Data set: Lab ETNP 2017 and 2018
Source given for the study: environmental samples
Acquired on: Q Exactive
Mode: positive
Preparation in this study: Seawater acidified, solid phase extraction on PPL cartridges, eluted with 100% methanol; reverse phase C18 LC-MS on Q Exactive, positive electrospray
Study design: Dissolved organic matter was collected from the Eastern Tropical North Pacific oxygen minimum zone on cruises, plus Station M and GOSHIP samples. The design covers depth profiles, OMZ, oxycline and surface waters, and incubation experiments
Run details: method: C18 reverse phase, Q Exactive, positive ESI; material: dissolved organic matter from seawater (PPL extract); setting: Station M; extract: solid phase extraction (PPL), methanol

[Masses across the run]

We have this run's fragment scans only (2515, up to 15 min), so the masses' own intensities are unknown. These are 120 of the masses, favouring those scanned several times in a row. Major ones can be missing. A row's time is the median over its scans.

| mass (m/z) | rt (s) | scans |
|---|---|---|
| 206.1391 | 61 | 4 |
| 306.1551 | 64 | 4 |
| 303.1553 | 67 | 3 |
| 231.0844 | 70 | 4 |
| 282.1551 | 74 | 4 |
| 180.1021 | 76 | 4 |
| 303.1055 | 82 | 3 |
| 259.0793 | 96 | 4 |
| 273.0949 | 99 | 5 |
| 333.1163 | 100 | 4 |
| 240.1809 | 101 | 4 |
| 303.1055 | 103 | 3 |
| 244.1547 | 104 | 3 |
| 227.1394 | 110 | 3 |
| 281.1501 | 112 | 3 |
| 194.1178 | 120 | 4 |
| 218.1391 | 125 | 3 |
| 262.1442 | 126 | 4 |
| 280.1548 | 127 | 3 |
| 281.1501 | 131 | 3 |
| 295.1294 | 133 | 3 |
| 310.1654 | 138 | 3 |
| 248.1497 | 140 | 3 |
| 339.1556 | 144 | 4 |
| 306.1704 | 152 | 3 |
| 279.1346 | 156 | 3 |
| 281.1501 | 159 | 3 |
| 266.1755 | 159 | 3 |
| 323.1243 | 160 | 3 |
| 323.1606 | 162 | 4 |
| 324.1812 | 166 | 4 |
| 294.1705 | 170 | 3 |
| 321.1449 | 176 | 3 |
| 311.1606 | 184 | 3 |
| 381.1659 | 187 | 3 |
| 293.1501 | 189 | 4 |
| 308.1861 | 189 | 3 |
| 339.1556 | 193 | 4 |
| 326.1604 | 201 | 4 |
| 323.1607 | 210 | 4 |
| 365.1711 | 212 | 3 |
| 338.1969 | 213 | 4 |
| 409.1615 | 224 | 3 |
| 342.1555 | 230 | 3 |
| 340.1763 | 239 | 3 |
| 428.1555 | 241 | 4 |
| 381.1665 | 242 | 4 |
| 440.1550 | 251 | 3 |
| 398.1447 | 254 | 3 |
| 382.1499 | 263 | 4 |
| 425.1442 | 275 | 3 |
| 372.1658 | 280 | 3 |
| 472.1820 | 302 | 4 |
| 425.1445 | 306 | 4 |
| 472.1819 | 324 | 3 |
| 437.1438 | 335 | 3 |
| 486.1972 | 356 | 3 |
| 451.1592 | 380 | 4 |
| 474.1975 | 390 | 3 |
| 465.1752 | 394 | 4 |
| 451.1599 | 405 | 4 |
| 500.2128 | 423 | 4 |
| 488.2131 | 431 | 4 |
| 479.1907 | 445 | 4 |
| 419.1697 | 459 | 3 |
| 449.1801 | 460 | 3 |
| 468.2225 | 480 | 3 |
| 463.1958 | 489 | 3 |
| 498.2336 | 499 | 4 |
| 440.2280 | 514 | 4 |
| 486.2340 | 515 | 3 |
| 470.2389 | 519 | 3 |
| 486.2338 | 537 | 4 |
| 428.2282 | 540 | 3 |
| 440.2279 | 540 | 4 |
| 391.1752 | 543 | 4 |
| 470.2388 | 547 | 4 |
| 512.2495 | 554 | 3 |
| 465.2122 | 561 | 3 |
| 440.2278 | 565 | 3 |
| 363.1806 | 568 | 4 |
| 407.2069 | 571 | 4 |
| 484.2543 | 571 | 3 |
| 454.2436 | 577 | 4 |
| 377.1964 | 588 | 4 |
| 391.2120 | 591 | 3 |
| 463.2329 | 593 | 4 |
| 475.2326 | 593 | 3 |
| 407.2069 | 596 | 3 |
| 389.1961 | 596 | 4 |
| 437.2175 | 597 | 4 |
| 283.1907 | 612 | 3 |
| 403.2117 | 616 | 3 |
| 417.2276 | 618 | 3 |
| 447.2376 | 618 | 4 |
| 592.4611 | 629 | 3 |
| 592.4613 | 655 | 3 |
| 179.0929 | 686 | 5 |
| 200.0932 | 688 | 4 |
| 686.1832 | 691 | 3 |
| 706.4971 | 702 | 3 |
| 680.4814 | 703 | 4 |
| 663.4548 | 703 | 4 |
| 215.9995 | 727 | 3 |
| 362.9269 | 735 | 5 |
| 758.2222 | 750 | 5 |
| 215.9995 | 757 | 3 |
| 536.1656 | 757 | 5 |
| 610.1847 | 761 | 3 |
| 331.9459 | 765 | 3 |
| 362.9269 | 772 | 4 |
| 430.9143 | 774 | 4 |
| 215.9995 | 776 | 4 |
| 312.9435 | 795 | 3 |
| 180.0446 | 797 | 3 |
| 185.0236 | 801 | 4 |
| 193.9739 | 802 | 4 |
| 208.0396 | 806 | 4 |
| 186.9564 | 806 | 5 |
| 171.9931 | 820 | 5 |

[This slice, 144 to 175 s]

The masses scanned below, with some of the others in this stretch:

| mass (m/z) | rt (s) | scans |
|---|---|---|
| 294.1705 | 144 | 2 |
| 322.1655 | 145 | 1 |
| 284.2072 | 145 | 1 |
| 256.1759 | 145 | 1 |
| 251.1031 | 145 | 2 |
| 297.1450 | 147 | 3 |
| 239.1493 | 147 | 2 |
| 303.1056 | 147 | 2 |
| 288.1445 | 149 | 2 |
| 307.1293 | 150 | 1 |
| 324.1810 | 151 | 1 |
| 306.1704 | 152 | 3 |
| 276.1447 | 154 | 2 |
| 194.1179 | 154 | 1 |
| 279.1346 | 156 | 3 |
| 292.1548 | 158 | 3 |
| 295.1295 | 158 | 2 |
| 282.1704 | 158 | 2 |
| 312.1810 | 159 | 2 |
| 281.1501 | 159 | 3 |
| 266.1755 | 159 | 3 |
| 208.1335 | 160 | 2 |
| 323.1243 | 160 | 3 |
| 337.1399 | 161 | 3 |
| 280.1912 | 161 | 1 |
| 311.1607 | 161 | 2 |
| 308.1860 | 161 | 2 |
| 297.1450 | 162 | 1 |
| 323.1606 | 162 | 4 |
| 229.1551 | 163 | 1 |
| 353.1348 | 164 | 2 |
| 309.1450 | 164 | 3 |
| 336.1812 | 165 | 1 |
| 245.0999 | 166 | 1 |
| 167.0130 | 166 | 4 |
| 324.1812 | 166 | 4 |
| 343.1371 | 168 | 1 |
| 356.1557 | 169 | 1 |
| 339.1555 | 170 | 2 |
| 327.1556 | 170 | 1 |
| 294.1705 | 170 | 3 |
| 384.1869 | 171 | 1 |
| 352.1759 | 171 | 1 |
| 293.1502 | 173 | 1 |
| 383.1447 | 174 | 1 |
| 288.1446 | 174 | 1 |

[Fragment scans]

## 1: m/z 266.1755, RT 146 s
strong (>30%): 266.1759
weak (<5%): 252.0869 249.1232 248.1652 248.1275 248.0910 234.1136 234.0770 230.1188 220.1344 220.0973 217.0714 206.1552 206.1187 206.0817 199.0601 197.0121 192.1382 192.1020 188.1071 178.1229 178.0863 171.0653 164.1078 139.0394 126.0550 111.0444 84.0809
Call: The ion is C15H24NO3+.
Fragment ions:
  84.0809 C5H10N+
  111.0444 C6H7O2+
  126.0550 C6H8NO2+
  139.0394 C7H7O3+
  164.1078 C10H14NO+
  178.0863 C10H12NO2+ (C5H12O lost)
  178.1229 C11H16NO+ (C4H8O2 lost)
  188.1071 C12H14NO+
  192.1020 C11H14NO2+ (C4H10O lost)
  192.1382 C12H18NO+ (C3H6O2 lost)
  206.1187 C12H16NO2+ (C3H8O lost)
  206.1552 C13H20NO+ (C2H4O2 lost)
  220.1344 C13H18NO2+ (C2H6O lost)
  248.1652 C15H22NO2+ (H2O lost)
  266.1759 precursor

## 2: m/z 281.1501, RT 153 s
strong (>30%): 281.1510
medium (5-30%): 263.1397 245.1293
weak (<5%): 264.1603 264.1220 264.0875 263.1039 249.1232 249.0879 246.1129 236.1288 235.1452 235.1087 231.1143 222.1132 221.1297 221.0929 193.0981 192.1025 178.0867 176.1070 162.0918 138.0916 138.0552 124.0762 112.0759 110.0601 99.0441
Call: C14H21N2O4+; most likely C14H20N2O4 as [M+H]+. No structure assigned.
Fragment ions:
  99.0441 C5H7O2+
  110.0601 C6H8NO+
  112.0759 C6H10NO+
  124.0762 C7H10NO+
  138.0552 C7H8NO2+
  138.0916 C8H12NO+
  162.0918 C10H12NO+
  176.1070 C11H14NO+
  178.0867 C10H12NO2+
  192.1025 C11H14NO2+ (C3H7NO2 lost)
  193.0981 C10H13N2O2+ (C4H8O2 lost)
  221.0929 C11H13N2O3+ (C3H8O lost)
  221.1297 C12H17N2O2+ (C2H4O2 lost)
  222.1132 C12H16NO3+ (C2H5NO lost)
  235.1087 C12H15N2O3+ (C2H6O lost)
  235.1452 C13H19N2O2+ (CH2O2 lost)
  236.1288 C13H18NO3+ (CH3NO lost)
  245.1293 C14H17N2O2+ (2 H2O lost)
  246.1129 C14H16NO3+ (H2O + NH3 lost)
  249.1232 C13H17N2O3+ (CH4O lost)
  263.1397 C14H19N2O3+ (H2O lost)
  281.1510 precursor

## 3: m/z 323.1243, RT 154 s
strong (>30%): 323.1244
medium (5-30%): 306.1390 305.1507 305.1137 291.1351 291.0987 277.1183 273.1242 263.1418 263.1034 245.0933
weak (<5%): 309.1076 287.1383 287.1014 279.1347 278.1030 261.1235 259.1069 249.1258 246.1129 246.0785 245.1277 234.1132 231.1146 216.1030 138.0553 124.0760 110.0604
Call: Best ion formula, uncertain: C15H19N2O6+.
Fragment ions:
  110.0604 C6H8NO+
  124.0760 C7H10NO+
  138.0553 C7H8NO2+
  216.1030 C13H14NO2+
  234.1132 C13H16NO3+ (C2H3NO3 lost)
  245.0933 C13H13N2O3+ (C2H6O3 lost)
  246.1129 C14H16NO3+ (CH3NO3 lost)
  261.1235 C14H17N2O3+ (CH2O3 lost)
  263.1034 C13H15N2O4+ (C2H4O2 lost)
  277.1183 C14H17N2O4+ (CH2O2 lost)
  278.1030 C14H16NO5+ (CH3NO lost)
  279.1347 C14H19N2O4+ (CO2 lost)
  291.0987 C14H15N2O5+ (CH4O lost)
  305.1137 C15H17N2O5+ (H2O lost)
  309.1076 C14H17N2O6+ (CH2 lost)
  323.1244 precursor

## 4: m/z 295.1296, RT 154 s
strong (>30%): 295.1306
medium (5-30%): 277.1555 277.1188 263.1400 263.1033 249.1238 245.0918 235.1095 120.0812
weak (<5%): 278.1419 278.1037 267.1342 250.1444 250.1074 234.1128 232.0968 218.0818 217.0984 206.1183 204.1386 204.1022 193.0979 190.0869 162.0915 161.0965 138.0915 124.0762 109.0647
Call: C14H19N2O5+; most likely C14H18N2O5 as [M+H]+. No structure assigned.
Structure candidates for C14H18N2O5 [M+H]+, most likely first:
  Aspartame, COC(=O)C(Cc1ccccc1)NC(=O)C(N)CC(=O)O (0.06)
  NC(=O)CCC(NC(Cc1ccccc1)C(=O)O)C(=O)O (0.04)
  none of these (0.90)
Fragment ions:
  109.0647 C7H9O+
  120.0812 C8H10N+
  124.0762 C7H10NO+
  138.0915 C8H12NO+
  161.0965 C11H13O+
  162.0915 C10H12NO+
  190.0869 C11H12NO2+
  193.0979 C10H13N2O2+
  204.1022 C12H14NO2+ (C2H5NO3 lost)
  204.1386 C13H18NO+ (CHNO4 lost)
  206.1183 C12H16NO2+ (C2H3NO3 lost)
  217.0984 C12H13N2O2+ (C2H6O3 lost)
  218.0818 C12H12NO3+ (C2H7NO2 lost)
  232.0968 C13H14NO3+ (CH5NO2 lost)
  234.1128 C13H16NO3+ (CH3NO2 lost)
  245.0918 C13H13N2O3+
  249.1238 C13H17N2O3+ (CH2O2 lost)
  250.1074 C13H16NO4+ (CH3NO lost)
  263.1033 C13H15N2O4+ (CH4O lost)
  267.1342 C13H19N2O4+ (CO lost)
  277.1188 C14H17N2O4+ (H2O lost)
  278.1037 C14H16NO5+ (NH3 lost)
  295.1306 precursor

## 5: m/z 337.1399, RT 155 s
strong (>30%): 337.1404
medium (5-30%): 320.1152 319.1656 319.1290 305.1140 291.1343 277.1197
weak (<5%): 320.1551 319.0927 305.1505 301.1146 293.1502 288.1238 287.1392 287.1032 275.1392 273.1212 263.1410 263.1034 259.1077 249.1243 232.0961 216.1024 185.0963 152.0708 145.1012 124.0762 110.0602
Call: Best ion formula, uncertain: C16H21N2O6+.
Fragment ions:
  110.0602 C6H8NO+
  124.0762 C7H10NO+
  145.1012 C11H13+
  152.0708 C8H10NO2+
  185.0963 C13H13O+
  216.1024 C13H14NO2+
  249.1243 C13H17N2O3+ (C3H4O3 lost)
  259.1077 C14H15N2O3+ (C2H6O3 lost)
  263.1034 C13H15N2O4+ (C3H6O2 lost)
  273.1212 C12H19NO6+•
  275.1392 C15H19N2O3+ (CH2O3 lost)
  277.1197 C14H17N2O4+ (C2H4O2 lost)
  287.1032 C15H15N2O4+
  291.1343 C15H19N2O4+ (CH2O2 lost)
  293.1502 C15H21N2O4+ (CO2 lost)
  305.1140 C15H17N2O5+ (CH4O lost)
  319.1290 C16H19N2O5+ (H2O lost)
  337.1404 precursor

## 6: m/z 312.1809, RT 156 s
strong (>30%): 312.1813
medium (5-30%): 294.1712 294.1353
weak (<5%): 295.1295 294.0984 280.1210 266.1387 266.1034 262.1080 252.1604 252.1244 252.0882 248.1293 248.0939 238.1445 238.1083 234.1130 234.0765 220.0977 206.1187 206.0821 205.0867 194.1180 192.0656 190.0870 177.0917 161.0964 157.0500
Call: The ion is C16H26NO5+. Another ion of the same compound would help confirm this.
Fragment ions:
  157.0500 C7H9O4+
  161.0964 C11H13O+
  177.0917 C11H13O2+
  194.1180 C11H16NO2+
  206.1187 C12H16NO2+
  234.1130 C13H16NO3+
  238.1083 C12H16NO4+ (C4H10O lost)
  238.1445 C13H20NO3+ (C3H6O2 lost)
  248.1293 C14H18NO3+
  252.1244 C13H18NO4+ (C3H8O lost)
  252.1604 C14H22NO3+ (C2H4O2 lost)
  266.1387 C14H20NO4+ (C2H6O lost)
  294.1712 C16H24NO4+ (H2O lost)
  312.1813 precursor

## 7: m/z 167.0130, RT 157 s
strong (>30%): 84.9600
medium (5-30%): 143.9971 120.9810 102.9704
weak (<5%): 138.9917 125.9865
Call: Likely inorganic or metal-containing ion.

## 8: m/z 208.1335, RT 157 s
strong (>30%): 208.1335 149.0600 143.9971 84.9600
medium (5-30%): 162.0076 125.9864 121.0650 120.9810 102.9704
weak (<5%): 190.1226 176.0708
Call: Best ion formula, uncertain: C12H18NO2+. May be an in-source fragment. Much of the strong signal is not assigned to this ion.

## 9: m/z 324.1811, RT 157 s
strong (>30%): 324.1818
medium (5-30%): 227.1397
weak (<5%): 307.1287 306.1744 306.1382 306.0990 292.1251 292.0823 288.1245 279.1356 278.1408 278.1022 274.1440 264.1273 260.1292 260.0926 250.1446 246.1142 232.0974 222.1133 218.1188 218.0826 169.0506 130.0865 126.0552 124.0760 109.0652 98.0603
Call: Best ion formula, uncertain: C17H26NO5+.

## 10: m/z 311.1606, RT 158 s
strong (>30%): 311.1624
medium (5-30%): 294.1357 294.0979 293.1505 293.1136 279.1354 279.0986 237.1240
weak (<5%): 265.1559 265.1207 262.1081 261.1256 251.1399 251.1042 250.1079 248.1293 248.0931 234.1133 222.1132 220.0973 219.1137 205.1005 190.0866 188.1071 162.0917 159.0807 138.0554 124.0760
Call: Best ion formula, uncertain: C15H23N2O5+.
Fragment ions:
  124.0760 C7H10NO+
  138.0554 C7H8NO2+
  159.0807 C11H11O+
  162.0917 C10H12NO+
  188.1071 C12H14NO+
  190.0866 C11H12NO2+
  219.1137 C12H15N2O2+ (C3H8O3 lost)
  220.0973 C12H14NO3+ (C3H9NO2 lost)
  222.1132 C12H16NO3+ (C3H7NO2 lost)
  234.1133 C13H16NO3+ (C2H7NO2 lost)
  237.1240 C12H17N2O3+ (C3H6O2 lost)
  248.0931 C13H14NO4+
  248.1293 C14H18NO3+ (CH5NO2 lost)
  250.1079 C13H16NO4+ (C2H7NO lost)
  251.1399 C13H19N2O3+ (C2H4O2 lost)
  262.1081 C14H16NO4+
  265.1559 C14H21N2O3+ (CH2O2 lost)
  279.1354 C14H19N2O4+ (CH4O lost)
  293.1505 C15H21N2O4+ (H2O lost)
  311.1624 precursor

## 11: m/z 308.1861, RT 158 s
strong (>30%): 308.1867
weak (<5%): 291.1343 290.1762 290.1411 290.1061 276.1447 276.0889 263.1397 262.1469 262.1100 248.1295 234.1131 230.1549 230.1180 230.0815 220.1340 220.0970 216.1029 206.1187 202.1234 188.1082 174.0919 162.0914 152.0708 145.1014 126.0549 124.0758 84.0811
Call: Best ion formula, uncertain: C17H26NO4+.
Structure candidates for C17H25NO4 [M+H]+, most likely first:
  Cc1c2c(c(CCCO)c(C(C)C)c1[N+](=O)[O-])OC(C)(C)C2 (0.13)
  Cordypyridone D, COn1ccc2c(c1=O)C1C(C)C(O)C(C)CC1(C)C(C)O2 (0.04)
  CC(C)C1C2C(=O)OC1C13OCCN1CC1CCC2(O)C13C (0.04)
  none of these (0.79)
Fragment ions:
  84.0811 C5H10N+
  124.0758 C7H10NO+
  126.0549 C6H8NO2+
  145.1014 C11H13+
  152.0708 C8H10NO2+
  162.0914 C10H12NO+
  174.0919 C11H12NO+
  188.1082 C12H14NO+
  202.1234 C13H16NO+
  206.1187 C12H16NO2+
  220.0970 C12H14NO3+ (C5H12O lost)
  220.1340 C13H18NO2+ (C4H8O2 lost)
  230.1180 C14H16NO2+
  230.1549 C15H20NO+ (C2H6O3 lost)
  234.1131 C13H16NO3+ (C4H10O lost)
  248.1295 C14H18NO3+ (C3H8O lost)
  290.1762 C17H24NO3+ (H2O lost)
  308.1867 precursor

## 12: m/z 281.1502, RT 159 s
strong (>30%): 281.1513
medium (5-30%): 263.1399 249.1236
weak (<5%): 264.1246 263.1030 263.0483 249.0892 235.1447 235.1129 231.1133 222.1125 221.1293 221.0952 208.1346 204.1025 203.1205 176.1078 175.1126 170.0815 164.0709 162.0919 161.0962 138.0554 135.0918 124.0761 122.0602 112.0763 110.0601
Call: Best ion formula, uncertain: C14H21N2O4+.
Fragment ions:
  110.0601 C6H8NO+
  112.0763 C6H10NO+
  122.0602 C7H8NO+
  124.0761 C7H10NO+
  135.0918 C8H11N2+
  138.0554 C7H8NO2+
  161.0962 C11H13O+
  162.0919 C10H12NO+
  164.0709 C9H10NO2+
  170.0815 C8H12NO3+
  175.1126 C12H15O+
  176.1078 C11H14NO+
  204.1025 C12H14NO2+ (C2H7NO2 lost)
  208.1346 C12H18NO2+ (C2H3NO2 lost)
  221.1293 C12H17N2O2+ (C2H4O2 lost)
  222.1125 C12H16NO3+ (C2H5NO lost)
  231.1133 C13H15N2O2+
  235.1447 C13H19N2O2+ (CH2O2 lost)
  249.1236 C13H17N2O3+ (CH4O lost)
  263.1399 C14H19N2O3+ (H2O lost)
  281.1513 precursor

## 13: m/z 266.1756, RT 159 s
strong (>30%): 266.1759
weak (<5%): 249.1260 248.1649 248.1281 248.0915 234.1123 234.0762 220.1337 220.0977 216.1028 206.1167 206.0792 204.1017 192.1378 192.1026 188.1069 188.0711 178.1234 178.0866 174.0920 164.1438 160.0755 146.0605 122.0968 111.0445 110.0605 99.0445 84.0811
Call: Best ion formula, uncertain: C15H24NO3+.

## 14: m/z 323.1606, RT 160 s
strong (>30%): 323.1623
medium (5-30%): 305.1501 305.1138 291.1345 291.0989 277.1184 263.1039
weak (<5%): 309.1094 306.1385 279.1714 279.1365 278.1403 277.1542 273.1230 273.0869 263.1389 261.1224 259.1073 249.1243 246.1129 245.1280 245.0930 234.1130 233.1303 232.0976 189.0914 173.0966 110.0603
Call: Best ion formula, uncertain: C16H23N2O5+.
Fragment ions:
  110.0603 C6H8NO+
  173.0966 C12H13O+
  189.0914 C12H13O2+
  232.0976 C13H14NO3+ (C3H9NO2 lost)
  234.1130 C13H16NO3+ (C3H7NO2 lost)
  245.0930 C13H13N2O3+
  245.1280 C14H17N2O2+ (C2H6O3 lost)
  246.1129 C14H16NO3+ (C2H7NO2 lost)
  249.1243 C13H17N2O3+ (C3H6O2 lost)
  259.1073 C14H15N2O3+
  263.1039 C13H15N2O4+ (C3H8O lost)
  263.1389 C14H19N2O3+ (C2H4O2 lost)
  273.1230 C15H17N2O3+
  277.1184 C14H17N2O4+ (C2H6O lost)
  277.1542 C15H21N2O3+ (CH2O2 lost)
  279.1714 C15H23N2O3+ (CO2 lost)
  291.1345 C15H19N2O4+ (CH4O lost)
  305.1501 C16H21N2O4+ (H2O lost)
  323.1623 precursor

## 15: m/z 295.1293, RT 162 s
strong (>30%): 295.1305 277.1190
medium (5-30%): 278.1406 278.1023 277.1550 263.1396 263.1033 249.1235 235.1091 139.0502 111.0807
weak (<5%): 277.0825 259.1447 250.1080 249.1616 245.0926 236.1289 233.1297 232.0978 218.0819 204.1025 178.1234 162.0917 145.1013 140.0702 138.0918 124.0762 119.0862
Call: The ion is C14H19N2O5+.
Fragment ions:
  111.0807 C7H11O+
  119.0862 C9H11+
  124.0762 C7H10NO+
  138.0918 C8H12NO+
  139.0502 C6H7N2O2+
  140.0702 C7H10NO2+
  145.1013 C11H13+
  162.0917 C10H12NO+
  178.1234 C11H16NO+
  204.1025 C12H14NO2+ (C2H5NO3 lost)
  218.0819 C12H12NO3+ (C2H7NO2 lost)
  232.0978 C13H14NO3+ (CH5NO2 lost)
  233.1297 C13H17N2O2+ (CH2O3 lost)
  235.1091 C12H15N2O3+ (C2H4O2 lost)
  236.1289 C13H18NO3+ (CHNO2 lost)
  245.0926 C13H13N2O3+
  249.1235 C13H17N2O3+ (CH2O2 lost)
  250.1080 C13H16NO4+ (CH3NO lost)
  263.1033 C13H15N2O4+ (CH4O lost)
  277.1190 C14H17N2O4+ (H2O lost)
  278.1023 C14H16NO5+ (NH3 lost)
  295.1305 precursor

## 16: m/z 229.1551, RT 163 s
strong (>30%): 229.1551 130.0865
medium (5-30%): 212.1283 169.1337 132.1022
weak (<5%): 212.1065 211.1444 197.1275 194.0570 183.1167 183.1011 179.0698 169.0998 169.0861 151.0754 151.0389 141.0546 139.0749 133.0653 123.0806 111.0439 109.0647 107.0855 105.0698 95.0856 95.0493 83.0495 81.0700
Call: C11H21N2O3+; most likely C11H20N2O3 as [M+H]+. No structure assigned.
Fragment ions:
  95.0493 C6H7O+
  109.0647 C7H9O+
  123.0806 C8H11O+
  130.0865 C6H12NO2+ (C5H9NO lost)
  132.1022 C6H14NO2+ (C5H7NO lost)
  151.0754 C9H11O2+
  169.0861 C9H13O3+ (C2H8N2 lost)
  169.1337 C9H17N2O+ (C2H4O2 lost)
  212.1283 C11H18NO3+ (NH3 lost)
  229.1551 precursor

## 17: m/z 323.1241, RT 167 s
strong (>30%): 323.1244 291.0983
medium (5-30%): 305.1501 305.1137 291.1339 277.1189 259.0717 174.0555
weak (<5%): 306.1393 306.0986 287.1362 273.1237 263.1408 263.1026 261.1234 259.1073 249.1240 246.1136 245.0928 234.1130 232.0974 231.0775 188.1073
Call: Best ion formula, uncertain: C15H19N2O6+.
Fragment ions:
  174.0555 C10H8NO2+
  259.0717 C13H11N2O4+
  263.1026 C13H15N2O4+ (C2H4O2 lost)
  277.1189 C14H17N2O4+ (CH2O2 lost)
  291.0983 C14H15N2O5+ (CH4O lost)
  305.1137 C15H17N2O5+ (H2O lost)
  323.1244 precursor

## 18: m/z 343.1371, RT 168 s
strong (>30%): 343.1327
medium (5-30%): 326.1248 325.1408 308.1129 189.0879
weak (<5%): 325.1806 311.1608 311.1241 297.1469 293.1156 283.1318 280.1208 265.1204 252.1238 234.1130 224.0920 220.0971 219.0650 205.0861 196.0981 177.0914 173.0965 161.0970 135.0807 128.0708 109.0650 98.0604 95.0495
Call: By mass alone: 135.0807 C9H11O+, 128.0708 C6H10NO2+, 109.0650 C7H9O+, 98.0604 C5H8NO+, 95.0495 C6H7O+.

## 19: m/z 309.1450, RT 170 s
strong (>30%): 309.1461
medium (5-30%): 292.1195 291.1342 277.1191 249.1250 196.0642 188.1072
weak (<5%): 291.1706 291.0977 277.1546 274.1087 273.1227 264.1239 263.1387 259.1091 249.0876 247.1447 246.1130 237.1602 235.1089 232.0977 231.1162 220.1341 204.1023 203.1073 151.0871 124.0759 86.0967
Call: The ion is C15H21N2O5+.
Fragment ions:
  86.0967 C5H12N+
  124.0759 C7H10NO+
  151.0871 C8H11N2O+
  188.1072 C12H14NO+
  196.0642 C12H8N2O+•
  203.1073 C13H15O2+
  204.1023 C12H14NO2+
  220.1341 C13H18NO2+ (C2H3NO3 lost)
  232.0977 C13H14NO3+ (C2H7NO2 lost)
  235.1089 C12H15N2O3+ (C3H6O2 lost)
  237.1602 C13H21N2O2+ (C2O3 lost)
  246.1130 C14H16NO3+ (CH5NO2 lost)
  247.1447 C14H19N2O2+ (CH2O3 lost)
  249.0876 C12H13N2O4+ (C3H8O lost)
  259.1091 C14H15N2O3+
  263.1387 C14H19N2O3+ (CH2O2 lost)
  264.1239 C14H18NO4+ (CH3NO lost)
  274.1087 C15H16NO4+ (H2O + NH3 lost)
  277.1191 C14H17N2O4+ (CH4O lost)
  291.1342 C15H19N2O4+ (H2O lost)
  292.1195 C15H18NO5+ (NH3 lost)
  309.1461 precursor

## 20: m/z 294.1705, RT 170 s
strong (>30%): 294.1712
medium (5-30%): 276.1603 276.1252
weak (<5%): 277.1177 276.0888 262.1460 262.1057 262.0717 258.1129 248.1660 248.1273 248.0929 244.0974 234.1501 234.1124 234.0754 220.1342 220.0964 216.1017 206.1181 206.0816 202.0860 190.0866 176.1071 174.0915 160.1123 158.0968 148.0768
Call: The ion is C16H24NO4+.
Fragment ions:
  148.0768 C9H10NO+
  158.0968 C11H12N+
  160.1123 C11H14N+
  174.0915 C11H12NO+
  176.1071 C11H14NO+
  190.0866 C11H12NO2+
  206.0816 C11H12NO3+ (C5H12O lost)
  206.1181 C12H16NO2+ (C4H8O2 lost)
  216.1017 C13H14NO2+
  220.0964 C12H14NO3+ (C4H10O lost)
  220.1342 C13H18NO2+ (C3H6O2 lost)
  234.1124 C13H16NO3+ (C3H8O lost)
  234.1501 C14H20NO2+ (C2H4O2 lost)
  276.1603 C16H22NO3+ (H2O lost)
  294.1712 precursor

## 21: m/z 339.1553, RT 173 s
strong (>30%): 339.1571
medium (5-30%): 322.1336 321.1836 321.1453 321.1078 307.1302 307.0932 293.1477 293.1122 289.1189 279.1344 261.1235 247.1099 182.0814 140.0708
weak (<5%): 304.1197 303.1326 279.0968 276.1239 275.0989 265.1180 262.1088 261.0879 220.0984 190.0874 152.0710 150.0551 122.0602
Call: The ion is C16H23N2O6+.
Fragment ions:
  122.0602 C7H8NO+
  140.0708 C7H10NO2+
  150.0551 C8H8NO2+
  152.0710 C8H10NO2+
  182.0814 C9H12NO3+
  190.0874 C11H12NO2+
  261.0879 C13H13N2O4+
  261.1235 C14H17N2O3+ (C2H6O3 lost)
  262.1088 C14H16NO4+ (C2H7NO2 lost)
  265.1180 C13H17N2O4+ (C3H6O2 lost)
  276.1239 C15H18NO4+ (CH5NO2 lost)
  279.1344 C14H19N2O4+ (C2H4O2 lost)
  289.1189 C15H17N2O4+
  307.1302 C15H19N2O5+ (CH4O lost)
  321.1453 C16H21N2O5+ (H2O lost)
  339.1571 precursor

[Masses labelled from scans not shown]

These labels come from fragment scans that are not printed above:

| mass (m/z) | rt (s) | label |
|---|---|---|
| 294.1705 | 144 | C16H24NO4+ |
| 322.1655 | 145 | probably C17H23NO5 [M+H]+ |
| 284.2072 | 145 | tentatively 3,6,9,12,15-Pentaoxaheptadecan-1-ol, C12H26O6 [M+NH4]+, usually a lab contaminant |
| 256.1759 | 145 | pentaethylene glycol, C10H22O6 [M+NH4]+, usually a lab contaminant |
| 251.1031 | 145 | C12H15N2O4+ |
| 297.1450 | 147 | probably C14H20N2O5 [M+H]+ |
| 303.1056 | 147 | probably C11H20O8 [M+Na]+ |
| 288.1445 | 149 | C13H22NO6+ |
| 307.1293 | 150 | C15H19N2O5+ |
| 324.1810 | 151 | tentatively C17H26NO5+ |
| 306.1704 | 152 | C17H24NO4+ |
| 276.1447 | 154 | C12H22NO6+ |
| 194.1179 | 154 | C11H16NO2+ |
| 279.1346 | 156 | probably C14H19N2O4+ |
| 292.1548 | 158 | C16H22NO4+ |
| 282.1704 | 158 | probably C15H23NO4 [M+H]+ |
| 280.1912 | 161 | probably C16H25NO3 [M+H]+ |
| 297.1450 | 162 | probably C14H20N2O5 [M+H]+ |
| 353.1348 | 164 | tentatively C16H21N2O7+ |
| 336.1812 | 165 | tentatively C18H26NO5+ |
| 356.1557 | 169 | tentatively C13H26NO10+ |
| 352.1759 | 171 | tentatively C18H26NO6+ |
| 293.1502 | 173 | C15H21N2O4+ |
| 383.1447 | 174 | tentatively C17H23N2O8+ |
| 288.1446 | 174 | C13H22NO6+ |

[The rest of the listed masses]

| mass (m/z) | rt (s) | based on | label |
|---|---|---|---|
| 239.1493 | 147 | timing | probably [M+H]+ of the molecule that gives 256.1759 (pentaethylene glycol), usually a lab contaminant |
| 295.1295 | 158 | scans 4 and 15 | probably C14H18N2O5 [M+H]+ |
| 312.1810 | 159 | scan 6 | probably C16H26NO5+ |
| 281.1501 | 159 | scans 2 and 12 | probably C14H20N2O4 [M+H]+ |
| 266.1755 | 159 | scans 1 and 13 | C15H24NO3+ |
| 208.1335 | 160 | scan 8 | tentatively C12H18NO2+ (the spectrum may be mixed) |
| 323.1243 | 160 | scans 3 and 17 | tentatively C15H19N2O6+ |
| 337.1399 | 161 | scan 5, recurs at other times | tentatively C16H21N2O6+ (perhaps background, or a peak's tail) |
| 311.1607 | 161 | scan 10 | tentatively C15H23N2O5+ |
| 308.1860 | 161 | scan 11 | tentatively C17H26NO4+ |
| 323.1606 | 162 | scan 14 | tentatively C16H23N2O5+ |
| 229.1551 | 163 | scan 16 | probably C11H20N2O3 [M+H]+ |
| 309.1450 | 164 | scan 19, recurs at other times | C15H21N2O5+ (perhaps background, or a peak's tail) |
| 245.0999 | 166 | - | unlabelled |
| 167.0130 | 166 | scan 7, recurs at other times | probably an inorganic or metal-containing ion (perhaps background, or a peak's tail) |
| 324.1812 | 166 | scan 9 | tentatively C17H26NO5+ |
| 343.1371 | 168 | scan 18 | unlabelled |
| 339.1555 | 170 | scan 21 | C16H23N2O6+ |
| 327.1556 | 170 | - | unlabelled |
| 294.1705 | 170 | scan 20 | C16H24NO4+ |
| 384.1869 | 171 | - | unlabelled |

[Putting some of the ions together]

- At 145 s, 2 masses probably come from one molecule, pentaethylene glycol (C10H22O6), usually a lab contaminant: 256.1759 [M+NH4]+ and 239.1493 [M+H]+.